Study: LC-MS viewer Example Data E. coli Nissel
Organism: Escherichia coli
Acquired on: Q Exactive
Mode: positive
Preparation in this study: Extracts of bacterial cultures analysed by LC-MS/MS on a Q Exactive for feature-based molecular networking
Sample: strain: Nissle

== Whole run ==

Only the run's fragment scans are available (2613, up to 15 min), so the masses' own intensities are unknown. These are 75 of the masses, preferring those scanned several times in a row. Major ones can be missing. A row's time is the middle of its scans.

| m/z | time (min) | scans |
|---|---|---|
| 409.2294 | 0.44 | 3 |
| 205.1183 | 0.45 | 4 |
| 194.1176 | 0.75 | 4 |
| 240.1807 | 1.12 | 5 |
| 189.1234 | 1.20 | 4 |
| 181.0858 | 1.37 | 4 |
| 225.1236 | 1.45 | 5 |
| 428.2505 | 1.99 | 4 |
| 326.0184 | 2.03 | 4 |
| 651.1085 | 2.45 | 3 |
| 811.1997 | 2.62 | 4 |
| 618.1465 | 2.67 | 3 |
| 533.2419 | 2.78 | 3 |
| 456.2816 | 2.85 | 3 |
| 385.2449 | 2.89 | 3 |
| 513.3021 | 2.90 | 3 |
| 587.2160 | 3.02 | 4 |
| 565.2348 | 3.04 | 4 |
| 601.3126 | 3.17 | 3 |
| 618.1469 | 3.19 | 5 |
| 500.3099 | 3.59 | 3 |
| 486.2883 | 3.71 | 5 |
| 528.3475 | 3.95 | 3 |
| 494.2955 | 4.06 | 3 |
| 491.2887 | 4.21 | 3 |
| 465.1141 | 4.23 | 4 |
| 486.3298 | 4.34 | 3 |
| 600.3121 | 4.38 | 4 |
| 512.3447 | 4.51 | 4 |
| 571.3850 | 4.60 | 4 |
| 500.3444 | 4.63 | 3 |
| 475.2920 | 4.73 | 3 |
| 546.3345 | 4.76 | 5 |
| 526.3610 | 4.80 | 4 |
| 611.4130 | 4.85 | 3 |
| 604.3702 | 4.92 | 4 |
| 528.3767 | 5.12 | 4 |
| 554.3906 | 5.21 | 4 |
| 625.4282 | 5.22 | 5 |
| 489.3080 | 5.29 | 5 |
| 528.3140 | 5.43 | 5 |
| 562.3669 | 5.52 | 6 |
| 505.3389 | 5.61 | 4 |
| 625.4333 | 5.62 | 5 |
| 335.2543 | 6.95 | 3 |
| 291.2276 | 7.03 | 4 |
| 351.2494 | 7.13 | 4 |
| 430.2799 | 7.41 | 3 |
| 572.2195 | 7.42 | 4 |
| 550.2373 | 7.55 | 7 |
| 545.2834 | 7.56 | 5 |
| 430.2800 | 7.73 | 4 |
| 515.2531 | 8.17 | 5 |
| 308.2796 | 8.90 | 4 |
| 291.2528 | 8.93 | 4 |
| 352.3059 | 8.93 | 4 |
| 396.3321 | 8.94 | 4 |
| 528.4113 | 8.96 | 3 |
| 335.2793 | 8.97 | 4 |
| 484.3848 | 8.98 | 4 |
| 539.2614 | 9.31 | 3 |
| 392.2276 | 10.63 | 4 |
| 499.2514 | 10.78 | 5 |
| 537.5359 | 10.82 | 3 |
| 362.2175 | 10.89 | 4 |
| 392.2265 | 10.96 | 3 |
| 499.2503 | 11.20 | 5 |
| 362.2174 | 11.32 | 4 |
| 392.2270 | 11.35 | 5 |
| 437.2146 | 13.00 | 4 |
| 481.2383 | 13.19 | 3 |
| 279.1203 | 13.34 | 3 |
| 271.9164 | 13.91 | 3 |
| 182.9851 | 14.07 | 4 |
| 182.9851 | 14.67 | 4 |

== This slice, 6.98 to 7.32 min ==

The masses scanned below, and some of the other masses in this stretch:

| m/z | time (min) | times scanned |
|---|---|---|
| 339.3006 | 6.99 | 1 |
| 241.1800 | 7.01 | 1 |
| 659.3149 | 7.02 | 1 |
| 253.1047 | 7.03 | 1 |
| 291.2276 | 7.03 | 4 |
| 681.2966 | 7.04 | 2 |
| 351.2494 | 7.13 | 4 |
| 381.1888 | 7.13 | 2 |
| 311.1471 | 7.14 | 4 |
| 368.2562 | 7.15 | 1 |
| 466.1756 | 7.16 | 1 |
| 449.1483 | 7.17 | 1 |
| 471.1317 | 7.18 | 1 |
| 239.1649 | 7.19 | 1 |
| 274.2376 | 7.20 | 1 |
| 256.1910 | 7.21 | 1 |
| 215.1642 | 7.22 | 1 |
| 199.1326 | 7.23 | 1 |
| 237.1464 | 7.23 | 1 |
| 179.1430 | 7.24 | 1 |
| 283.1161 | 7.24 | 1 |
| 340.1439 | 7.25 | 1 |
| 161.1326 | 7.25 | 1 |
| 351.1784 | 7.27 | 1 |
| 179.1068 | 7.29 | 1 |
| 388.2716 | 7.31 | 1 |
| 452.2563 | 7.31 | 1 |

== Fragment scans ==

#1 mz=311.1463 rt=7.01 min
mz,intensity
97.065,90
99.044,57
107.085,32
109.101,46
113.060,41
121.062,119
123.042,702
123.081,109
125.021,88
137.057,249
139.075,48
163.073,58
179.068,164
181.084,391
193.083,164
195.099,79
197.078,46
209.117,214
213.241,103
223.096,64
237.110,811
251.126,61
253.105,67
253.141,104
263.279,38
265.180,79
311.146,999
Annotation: Likely formula C14H24O6 ([M+Na]+, ion C14H24NaO6+). (p = 0.85).
Peaks:
m/z 97.065 C6H9O+
m/z 99.044 C5H7O2+
m/z 107.085 C8H11+
m/z 109.101 C8H13+
m/z 113.060 C6H9O2+
m/z 121.062 C6H10NaO+
m/z 123.042 C5H8NaO2+
m/z 123.081 C8H11O+
m/z 125.021 C4H6NaO3+
m/z 137.057 C6H10NaO2+
m/z 139.075 C8H11O2+
m/z 163.073 C8H12NaO2+
m/z 179.068 C8H12NaO3+
m/z 181.084 C8H14NaO3+
m/z 193.083 C9H14NaO3+
m/z 195.099 C9H16NaO3+
m/z 197.078 C8H14NaO4+
m/z 209.117 C12H17O3+
m/z 223.096 C12H15O4+
m/z 237.110 C11H18NaO4+ loss of C3H6O2
m/z 251.126 C12H20NaO4+ loss of C2H4O2
m/z 253.105 C11H18NaO5+ loss of C3H6O
m/z 253.141 C12H22NaO4+ loss of C2H2O2
m/z 311.146 precursor

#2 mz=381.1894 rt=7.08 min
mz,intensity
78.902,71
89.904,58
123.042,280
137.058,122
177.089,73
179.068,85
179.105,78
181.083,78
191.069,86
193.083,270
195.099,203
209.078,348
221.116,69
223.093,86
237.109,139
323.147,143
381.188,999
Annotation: Likely formula C18H30O7 ([M+Na]+, ion C18H30NaO7+). (p = 0.92).
Peaks:
m/z 123.042 C5H8NaO2+
m/z 137.058 C6H10NaO2+
m/z 177.089 C9H14NaO2+
m/z 179.068 C8H12NaO3+
m/z 179.105 C9H16NaO2+
m/z 181.083 C8H14NaO3+
m/z 191.069 C9H12NaO3+
m/z 193.083 C9H14NaO3+
m/z 195.099 C9H16NaO3+
m/z 209.078 C9H14NaO4+
m/z 223.093 C10H16NaO4+
m/z 323.147 C15H24NaO6+ loss of C3H6O
m/z 381.188 precursor

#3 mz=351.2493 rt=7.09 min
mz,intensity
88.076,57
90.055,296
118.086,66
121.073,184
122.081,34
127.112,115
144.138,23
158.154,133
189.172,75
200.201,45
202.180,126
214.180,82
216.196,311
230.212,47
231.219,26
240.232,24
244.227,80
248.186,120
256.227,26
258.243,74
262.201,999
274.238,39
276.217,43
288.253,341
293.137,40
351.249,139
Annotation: Best ion formula, uncertain: C16H35N2O6+. (p = 0.73).
Peaks:
m/z 88.076 C4H10NO+
m/z 90.055 C3H8NO2+
m/z 118.086 C5H12NO2+
m/z 127.112 C8H15O+
m/z 158.154 C9H20NO+
m/z 200.201 C12H26NO+
m/z 202.180 C11H24NO2+
m/z 214.180 C12H24NO2+
m/z 216.196 C12H26NO2+
m/z 230.212 C13H28NO2+
m/z 244.227 C14H30NO2+
m/z 248.186 C12H26NO4+
m/z 258.243 C15H32NO2+ loss of CH3NO4
m/z 262.201 C13H28NO4+ loss of C3H7NO2
m/z 276.217 C14H30NO4+ loss of C2H5NO2
m/z 351.249 precursor

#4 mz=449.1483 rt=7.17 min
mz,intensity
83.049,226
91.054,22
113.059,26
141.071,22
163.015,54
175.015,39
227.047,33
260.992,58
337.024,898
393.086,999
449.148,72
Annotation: [M+H]+ of C19H30O8P2; best candidate, uncertain: CC(C)(C)c1ccc(OP2(=O)OCC3(COP(=O)(O)OC3)CO2)c(C(C)(C)C)c1. (p = 0.50).
Chance of each structure for C19H30O8P2 [M+H]+:
CC(C)(C)c1ccc(OP2(=O)OCC3(COP(=O)(O)OC3)CO2)c(C(C)(C)C)c1 0.50
something else 0.50
Peaks:
m/z 83.049 C5H7O+
m/z 163.015 C5H8O4P+
m/z 260.992 C5H11O8P2+
m/z 337.024 C11H15O8P2+
m/z 393.086 C15H23O8P2+ loss of C4H8
m/z 449.148 precursor

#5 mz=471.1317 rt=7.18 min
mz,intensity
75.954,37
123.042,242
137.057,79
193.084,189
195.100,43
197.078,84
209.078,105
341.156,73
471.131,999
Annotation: Elutes with scan 4, and together they fit one molecule, C19H30O8P2, as [M+H]+ there and [M+Na]+ here. That would make the ion C19H30NaO8P2+.
Peaks:
m/z 123.042 C5H8NaO2+
m/z 137.057 C6H10NaO2+
m/z 193.084 C9H14NaO3+
m/z 195.100 C9H16NaO3+
m/z 197.078 C8H14NaO4+
m/z 209.078 C9H14NaO4+
m/z 471.131 precursor

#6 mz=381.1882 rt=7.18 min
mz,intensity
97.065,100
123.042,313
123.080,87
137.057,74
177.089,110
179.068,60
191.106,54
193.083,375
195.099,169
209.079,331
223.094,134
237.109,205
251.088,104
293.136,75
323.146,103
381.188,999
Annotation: Likely formula C18H30O7 ([M+Na]+, ion C18H30NaO7+). (p = 0.92).
Peaks:
m/z 97.065 C6H9O+
m/z 123.042 C5H8NaO2+
m/z 123.080 C8H11O+
m/z 137.057 C6H10NaO2+
m/z 177.089 C9H14NaO2+
m/z 179.068 C8H12NaO3+
m/z 191.106 C12H15O2+
m/z 193.083 C9H14NaO3+
m/z 195.099 C9H16NaO3+
m/z 209.079 C9H14NaO4+
m/z 223.094 C10H16NaO4+
m/z 237.109 C11H18NaO4+
m/z 251.088 C11H16NaO5+
m/z 293.136 C14H22NaO5+ loss of C4H8O2
m/z 323.146 C15H24NaO6+ loss of C3H6O
m/z 381.188 precursor

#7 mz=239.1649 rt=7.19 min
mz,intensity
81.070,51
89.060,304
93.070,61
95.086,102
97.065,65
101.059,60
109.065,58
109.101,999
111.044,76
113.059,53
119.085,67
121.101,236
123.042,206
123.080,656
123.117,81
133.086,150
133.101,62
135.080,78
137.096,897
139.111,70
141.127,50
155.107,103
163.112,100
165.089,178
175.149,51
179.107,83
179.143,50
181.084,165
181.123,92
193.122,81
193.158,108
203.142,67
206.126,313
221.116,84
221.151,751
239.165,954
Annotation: Likely formula C14H22O3 ([M+H]+, ion C14H23O3+). (p = 0.90).
Peaks:
m/z 81.070 C6H9+
m/z 93.070 C7H9+
m/z 95.086 C7H11+
m/z 97.065 C6H9O+
m/z 101.059 C5H9O2+
m/z 109.065 C7H9O+
m/z 109.101 C8H13+
m/z 111.044 C6H7O2+
m/z 113.059 C6H9O2+
m/z 119.085 C9H11+
m/z 121.101 C9H13+
m/z 123.080 C8H11O+
m/z 123.117 C9H15+
m/z 133.101 C10H13+
m/z 135.080 C9H11O+
m/z 137.096 C9H13O+
m/z 139.111 C9H15O+
m/z 141.127 C9H17O+ loss of C5H6O2
m/z 155.107 C9H15O2+ loss of C5H8O
m/z 163.112 C11H15O+ loss of C3H8O2
m/z 175.149 C13H19+ loss of CH2O2 + H2O
m/z 179.107 C11H15O2+ loss of C3H8O
m/z 179.143 C12H19O+ loss of C2H4O2
m/z 181.123 C11H17O2+ loss of C3H6O
m/z 193.122 C12H17O2+ loss of C2H6O
m/z 193.158 C13H21O+ loss of CH2O2
m/z 203.142 C14H19O+ loss of 2 H2O
m/z 239.165 precursor

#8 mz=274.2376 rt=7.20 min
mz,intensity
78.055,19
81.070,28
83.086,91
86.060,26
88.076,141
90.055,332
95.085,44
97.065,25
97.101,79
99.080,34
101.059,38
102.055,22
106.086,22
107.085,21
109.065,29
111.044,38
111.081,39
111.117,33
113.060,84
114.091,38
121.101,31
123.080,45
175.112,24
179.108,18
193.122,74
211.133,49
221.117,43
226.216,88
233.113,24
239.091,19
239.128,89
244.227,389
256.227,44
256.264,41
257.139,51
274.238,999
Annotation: Likely formula C15H31NO3 ([M+H]+, ion C15H32NO3+). (p = 0.72).
Peaks:
m/z 78.055 C2H8NO2+
m/z 81.070 C6H9+
m/z 83.086 C6H11+
m/z 86.060 C4H8NO+
m/z 88.076 C4H10NO+
m/z 90.055 C3H8NO2+
m/z 95.085 C7H11+
m/z 97.065 C6H9O+
m/z 97.101 C7H13+
m/z 99.080 C6H11O+
m/z 101.059 C5H9O2+
m/z 102.055 C4H8NO2+
m/z 106.086 C4H12NO2+
m/z 107.085 C8H11+
m/z 109.065 C7H9O+
m/z 111.044 C6H7O2+
m/z 111.081 C7H11O+
m/z 111.117 C8H15+
m/z 113.060 C6H9O2+
m/z 114.091 C6H12NO+
m/z 121.101 C9H13+
m/z 123.080 C8H11O+
m/z 244.227 C14H30NO2+ loss of CH2O
m/z 256.227 C15H30NO2+ loss of H2O
m/z 274.238 precursor

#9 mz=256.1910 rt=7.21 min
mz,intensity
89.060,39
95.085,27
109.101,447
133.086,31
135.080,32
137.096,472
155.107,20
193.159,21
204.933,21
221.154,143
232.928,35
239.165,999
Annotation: Comes out with scan 7, and the two masses fit one molecule, C14H22O3, as [M+H]+ there and [M+NH4]+ here. So this ion is probably C14H26NO3+.
Peaks:
m/z 109.101 C8H13+
m/z 137.096 C9H13O+
m/z 221.154 C14H21O2+ loss of H2O + NH3
m/z 239.165 C14H23O3+ loss of NH3

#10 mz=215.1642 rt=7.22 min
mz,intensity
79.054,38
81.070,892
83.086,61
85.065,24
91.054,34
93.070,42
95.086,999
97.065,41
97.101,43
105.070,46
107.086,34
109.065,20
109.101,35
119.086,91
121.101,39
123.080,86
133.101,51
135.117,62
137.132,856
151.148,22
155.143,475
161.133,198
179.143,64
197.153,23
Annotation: Likely formula C12H22O3 ([M+H]+, ion C12H23O3+). (p = 0.96).
Peaks:
m/z 81.070 C6H9+
m/z 83.086 C6H11+
m/z 93.070 C7H9+
m/z 95.086 C7H11+
m/z 97.065 C6H9O+
m/z 97.101 C7H13+
m/z 105.070 C8H9+
m/z 119.086 C9H11+
m/z 133.101 C10H13+
m/z 135.117 C10H15+
m/z 137.132 C10H17+ loss of C2H6O3
m/z 155.143 C10H19O+ loss of C2H4O2
m/z 161.133 C12H17+ loss of 3 H2O
m/z 179.143 C12H19O+ loss of 2 H2O

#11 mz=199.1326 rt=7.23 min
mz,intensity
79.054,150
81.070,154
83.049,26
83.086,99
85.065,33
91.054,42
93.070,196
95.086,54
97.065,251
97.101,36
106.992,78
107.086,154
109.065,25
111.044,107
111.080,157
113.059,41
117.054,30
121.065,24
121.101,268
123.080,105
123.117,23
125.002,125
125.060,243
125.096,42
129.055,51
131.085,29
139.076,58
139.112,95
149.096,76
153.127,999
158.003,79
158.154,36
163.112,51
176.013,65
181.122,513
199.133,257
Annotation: Composition C11H19O3+; not identified further. (p = 1.00).
Peaks:
m/z 79.054 C6H7+
m/z 81.070 C6H9+
m/z 83.086 C6H11+
m/z 91.054 C7H7+
m/z 93.070 C7H9+
m/z 95.086 C7H11+
m/z 97.065 C6H9O+
m/z 107.086 C8H11+ loss of C3H8O3
m/z 111.044 C6H7O2+ loss of C5H12O
m/z 111.080 C7H11O+ loss of C4H8O2
m/z 113.059 C6H9O2+ loss of C5H10O
m/z 121.101 C9H13+ loss of C2H6O3
m/z 123.080 C8H11O+ loss of C3H8O2
m/z 125.060 C7H9O2+ loss of C4H10O
m/z 125.096 C8H13O+ loss of C3H6O2
m/z 129.055 C6H9O3+ loss of C5H10
m/z 139.076 C8H11O2+ loss of C3H8O
m/z 139.112 C9H15O+ loss of C2H4O2
m/z 149.096 C10H13O+
m/z 153.127 C10H17O+ loss of CH2O2
m/z 163.112 C11H15O+ loss of 2 H2O
m/z 181.122 C11H17O2+ loss of H2O
m/z 199.133 precursor

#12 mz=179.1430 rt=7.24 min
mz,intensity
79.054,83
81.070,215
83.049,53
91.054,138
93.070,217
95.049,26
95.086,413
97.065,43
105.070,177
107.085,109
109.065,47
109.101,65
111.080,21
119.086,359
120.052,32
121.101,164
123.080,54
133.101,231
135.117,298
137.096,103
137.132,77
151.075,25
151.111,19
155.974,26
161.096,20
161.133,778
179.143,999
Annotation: Comes out with scan 10, and the two masses fit one molecule, C12H22O3, as [M+H]+ there and [M+H-2H2O]+ here. So this ion is probably C12H19O+.
Peaks:
m/z 79.054 C6H7+
m/z 81.070 C6H9+ loss of C6H10O
m/z 83.049 C5H7O+ loss of C7H12
m/z 91.054 C7H7+ loss of C5H12O
m/z 93.070 C7H9+ loss of C5H10O
m/z 95.049 C6H7O+ loss of C6H12
m/z 95.086 C7H11+ loss of C5H8O
m/z 97.065 C6H9O+ loss of C6H10
m/z 105.070 C8H9+ loss of C4H10O
m/z 107.085 C8H11+ loss of C4H8O
m/z 109.065 C7H9O+ loss of C5H10
m/z 109.101 C8H13+ loss of C4H6O
m/z 111.080 C7H11O+ loss of C5H8
m/z 119.086 C9H11+ loss of C3H8O
m/z 121.101 C9H13+ loss of C3H6O
m/z 123.080 C8H11O+ loss of C4H8
m/z 133.101 C10H13+ loss of C2H6O
m/z 135.117 C10H15+ loss of C2H4O
m/z 137.096 C9H13O+ loss of C3H6
m/z 137.132 C10H17+ loss of C2H2O
m/z 151.111 C10H15O+ loss of C2H4
m/z 161.133 C12H17+ loss of H2O
m/z 179.143 precursor

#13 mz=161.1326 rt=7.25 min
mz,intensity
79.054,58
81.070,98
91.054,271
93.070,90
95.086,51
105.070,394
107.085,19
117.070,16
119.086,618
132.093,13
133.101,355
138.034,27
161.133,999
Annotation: Composition C12H17+; not identified further. (p = 0.99).
Peaks:
m/z 79.054 C6H7+ loss of C6H10
m/z 81.070 C6H9+ loss of C6H8
m/z 91.054 C7H7+ loss of C5H10
m/z 93.070 C7H9+ loss of C5H8
m/z 95.086 C7H11+ loss of C5H6
m/z 105.070 C8H9+ loss of C4H8
m/z 119.086 C9H11+ loss of C3H6
m/z 133.101 C10H13+ loss of C2H4
m/z 161.133 precursor

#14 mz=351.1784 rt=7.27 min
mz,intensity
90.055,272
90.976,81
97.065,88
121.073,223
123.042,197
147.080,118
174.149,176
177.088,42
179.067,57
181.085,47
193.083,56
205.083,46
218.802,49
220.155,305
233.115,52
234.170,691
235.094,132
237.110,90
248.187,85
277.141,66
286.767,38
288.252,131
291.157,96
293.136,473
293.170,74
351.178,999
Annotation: Best ion formula, uncertain: C17H28NaO6+. This spectrum alone may not be enough to confirm it.

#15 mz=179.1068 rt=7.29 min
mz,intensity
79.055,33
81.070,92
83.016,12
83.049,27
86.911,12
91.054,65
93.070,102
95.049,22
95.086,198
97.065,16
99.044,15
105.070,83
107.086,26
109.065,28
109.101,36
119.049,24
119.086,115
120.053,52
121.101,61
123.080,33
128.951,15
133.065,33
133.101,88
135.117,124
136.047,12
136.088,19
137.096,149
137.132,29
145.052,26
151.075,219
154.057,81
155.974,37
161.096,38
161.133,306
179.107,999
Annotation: Likely formula C11H14O2 ([M+H]+, ion C11H15O2+). (p = 0.72).
Peaks:
m/z 79.055 C6H7+
m/z 81.070 C6H9+ loss of C5H6O2
m/z 83.049 C5H7O+ loss of C6H8O
m/z 91.054 C7H7+ loss of C4H8O2
m/z 93.070 C7H9+ loss of C4H6O2
m/z 95.049 C6H7O+ loss of C5H8O
m/z 95.086 C7H11+ loss of C4H4O2
m/z 97.065 C6H9O+ loss of C5H6O
m/z 99.044 C5H7O2+ loss of C6H8
m/z 105.070 C8H9+ loss of C3H6O2
m/z 107.086 C8H11+ loss of C3H4O2
m/z 109.065 C7H9O+ loss of C4H6O
m/z 109.101 C8H13+ loss of C3H2O2
m/z 119.049 C8H7O+ loss of C3H8O
m/z 119.086 C9H11+ loss of C2H4O2
m/z 121.101 C9H13+ loss of C2H2O2
m/z 123.080 C8H11O+ loss of C3H4O
m/z 133.065 C9H9O+ loss of C2H6O
m/z 133.101 C10H13+ loss of CH2O2
m/z 135.117 C10H15+ loss of CO2
m/z 137.096 C9H13O+ loss of C2H2O
m/z 151.075 C9H11O2+ loss of C2H4
m/z 161.096 C11H13O+ loss of H2O
m/z 179.107 precursor

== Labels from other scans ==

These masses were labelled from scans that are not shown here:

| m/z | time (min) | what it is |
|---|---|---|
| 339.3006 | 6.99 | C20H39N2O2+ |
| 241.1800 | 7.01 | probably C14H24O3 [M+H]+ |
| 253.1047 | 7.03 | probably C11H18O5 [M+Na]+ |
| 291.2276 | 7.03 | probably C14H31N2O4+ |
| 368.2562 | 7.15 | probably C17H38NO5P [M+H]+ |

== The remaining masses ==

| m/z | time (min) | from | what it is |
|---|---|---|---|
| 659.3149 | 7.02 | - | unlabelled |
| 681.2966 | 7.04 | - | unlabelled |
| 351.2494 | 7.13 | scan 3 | tentatively C16H35N2O6+ |
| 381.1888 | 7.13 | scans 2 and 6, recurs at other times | probably C18H30O7 [M+Na]+ (perhaps background, or a peak's tail) |
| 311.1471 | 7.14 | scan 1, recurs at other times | probably C14H24O6 [M+Na]+ (perhaps background, or a peak's tail) |
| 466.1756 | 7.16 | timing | probably [M+NH4]+ of the molecule that gives 449.1483 (C19H30O8P2), usually a lab contaminant |
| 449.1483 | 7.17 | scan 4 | tentatively CC(C)(C)c1ccc(OP2(=O)OCC3(COP(=O)(O)OC3)CO2)c(C(C)(C)C)c1, C19H30O8P2 [M+H]+, usually a lab contaminant |
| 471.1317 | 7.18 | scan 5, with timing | probably [M+Na]+ of the molecule that gives 449.1483 (C19H30O8P2), usually a lab contaminant |
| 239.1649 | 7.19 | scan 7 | probably C14H22O3 [M+H]+ |
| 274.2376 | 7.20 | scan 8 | probably C15H31NO3 [M+H]+ |
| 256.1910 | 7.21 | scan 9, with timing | probably [M+NH4]+ of the molecule that gives 239.1649 (C14H22O3) |
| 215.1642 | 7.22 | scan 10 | probably C12H22O3 [M+H]+ |
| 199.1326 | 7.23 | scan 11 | C11H19O3+ |
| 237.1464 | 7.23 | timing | probably [M+Na]+ of the molecule that gives 215.1642 (C12H22O3) |
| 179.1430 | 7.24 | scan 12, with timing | probably [M+H-2H2O]+ of the molecule that gives 215.1642 (C12H22O3) |
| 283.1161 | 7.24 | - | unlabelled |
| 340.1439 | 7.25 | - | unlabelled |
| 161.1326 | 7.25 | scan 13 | C12H17+ |
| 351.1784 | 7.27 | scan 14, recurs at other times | tentatively C17H28NaO6+ (perhaps background, or a peak's tail) |
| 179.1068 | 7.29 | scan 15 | probably C11H14O2 [M+H]+ |
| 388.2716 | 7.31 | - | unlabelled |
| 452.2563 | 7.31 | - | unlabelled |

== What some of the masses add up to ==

- At 7.17 min, 3 masses probably come from one molecule, tentatively CC(C)(C)c1ccc(OP2(=O)OCC3(COP(=O)(O)OC3)CO2)c(C(C)(C)C)c1 (C19H30O8P2), usually a lab contaminant: 449.1483 [M+H]+, 471.1317 [M+Na]+ and 466.1756 [M+NH4]+.
- At 7.19 min, 2 masses probably come from one molecule, C14H22O3: 239.1649 [M+H]+ and 256.1910 [M+NH4]+.
- At 7.22 min, 3 masses probably come from one molecule, C12H22O3: 215.1642 [M+H]+, 237.1464 [M+Na]+ and 179.1430 [M+H-2H2O]+.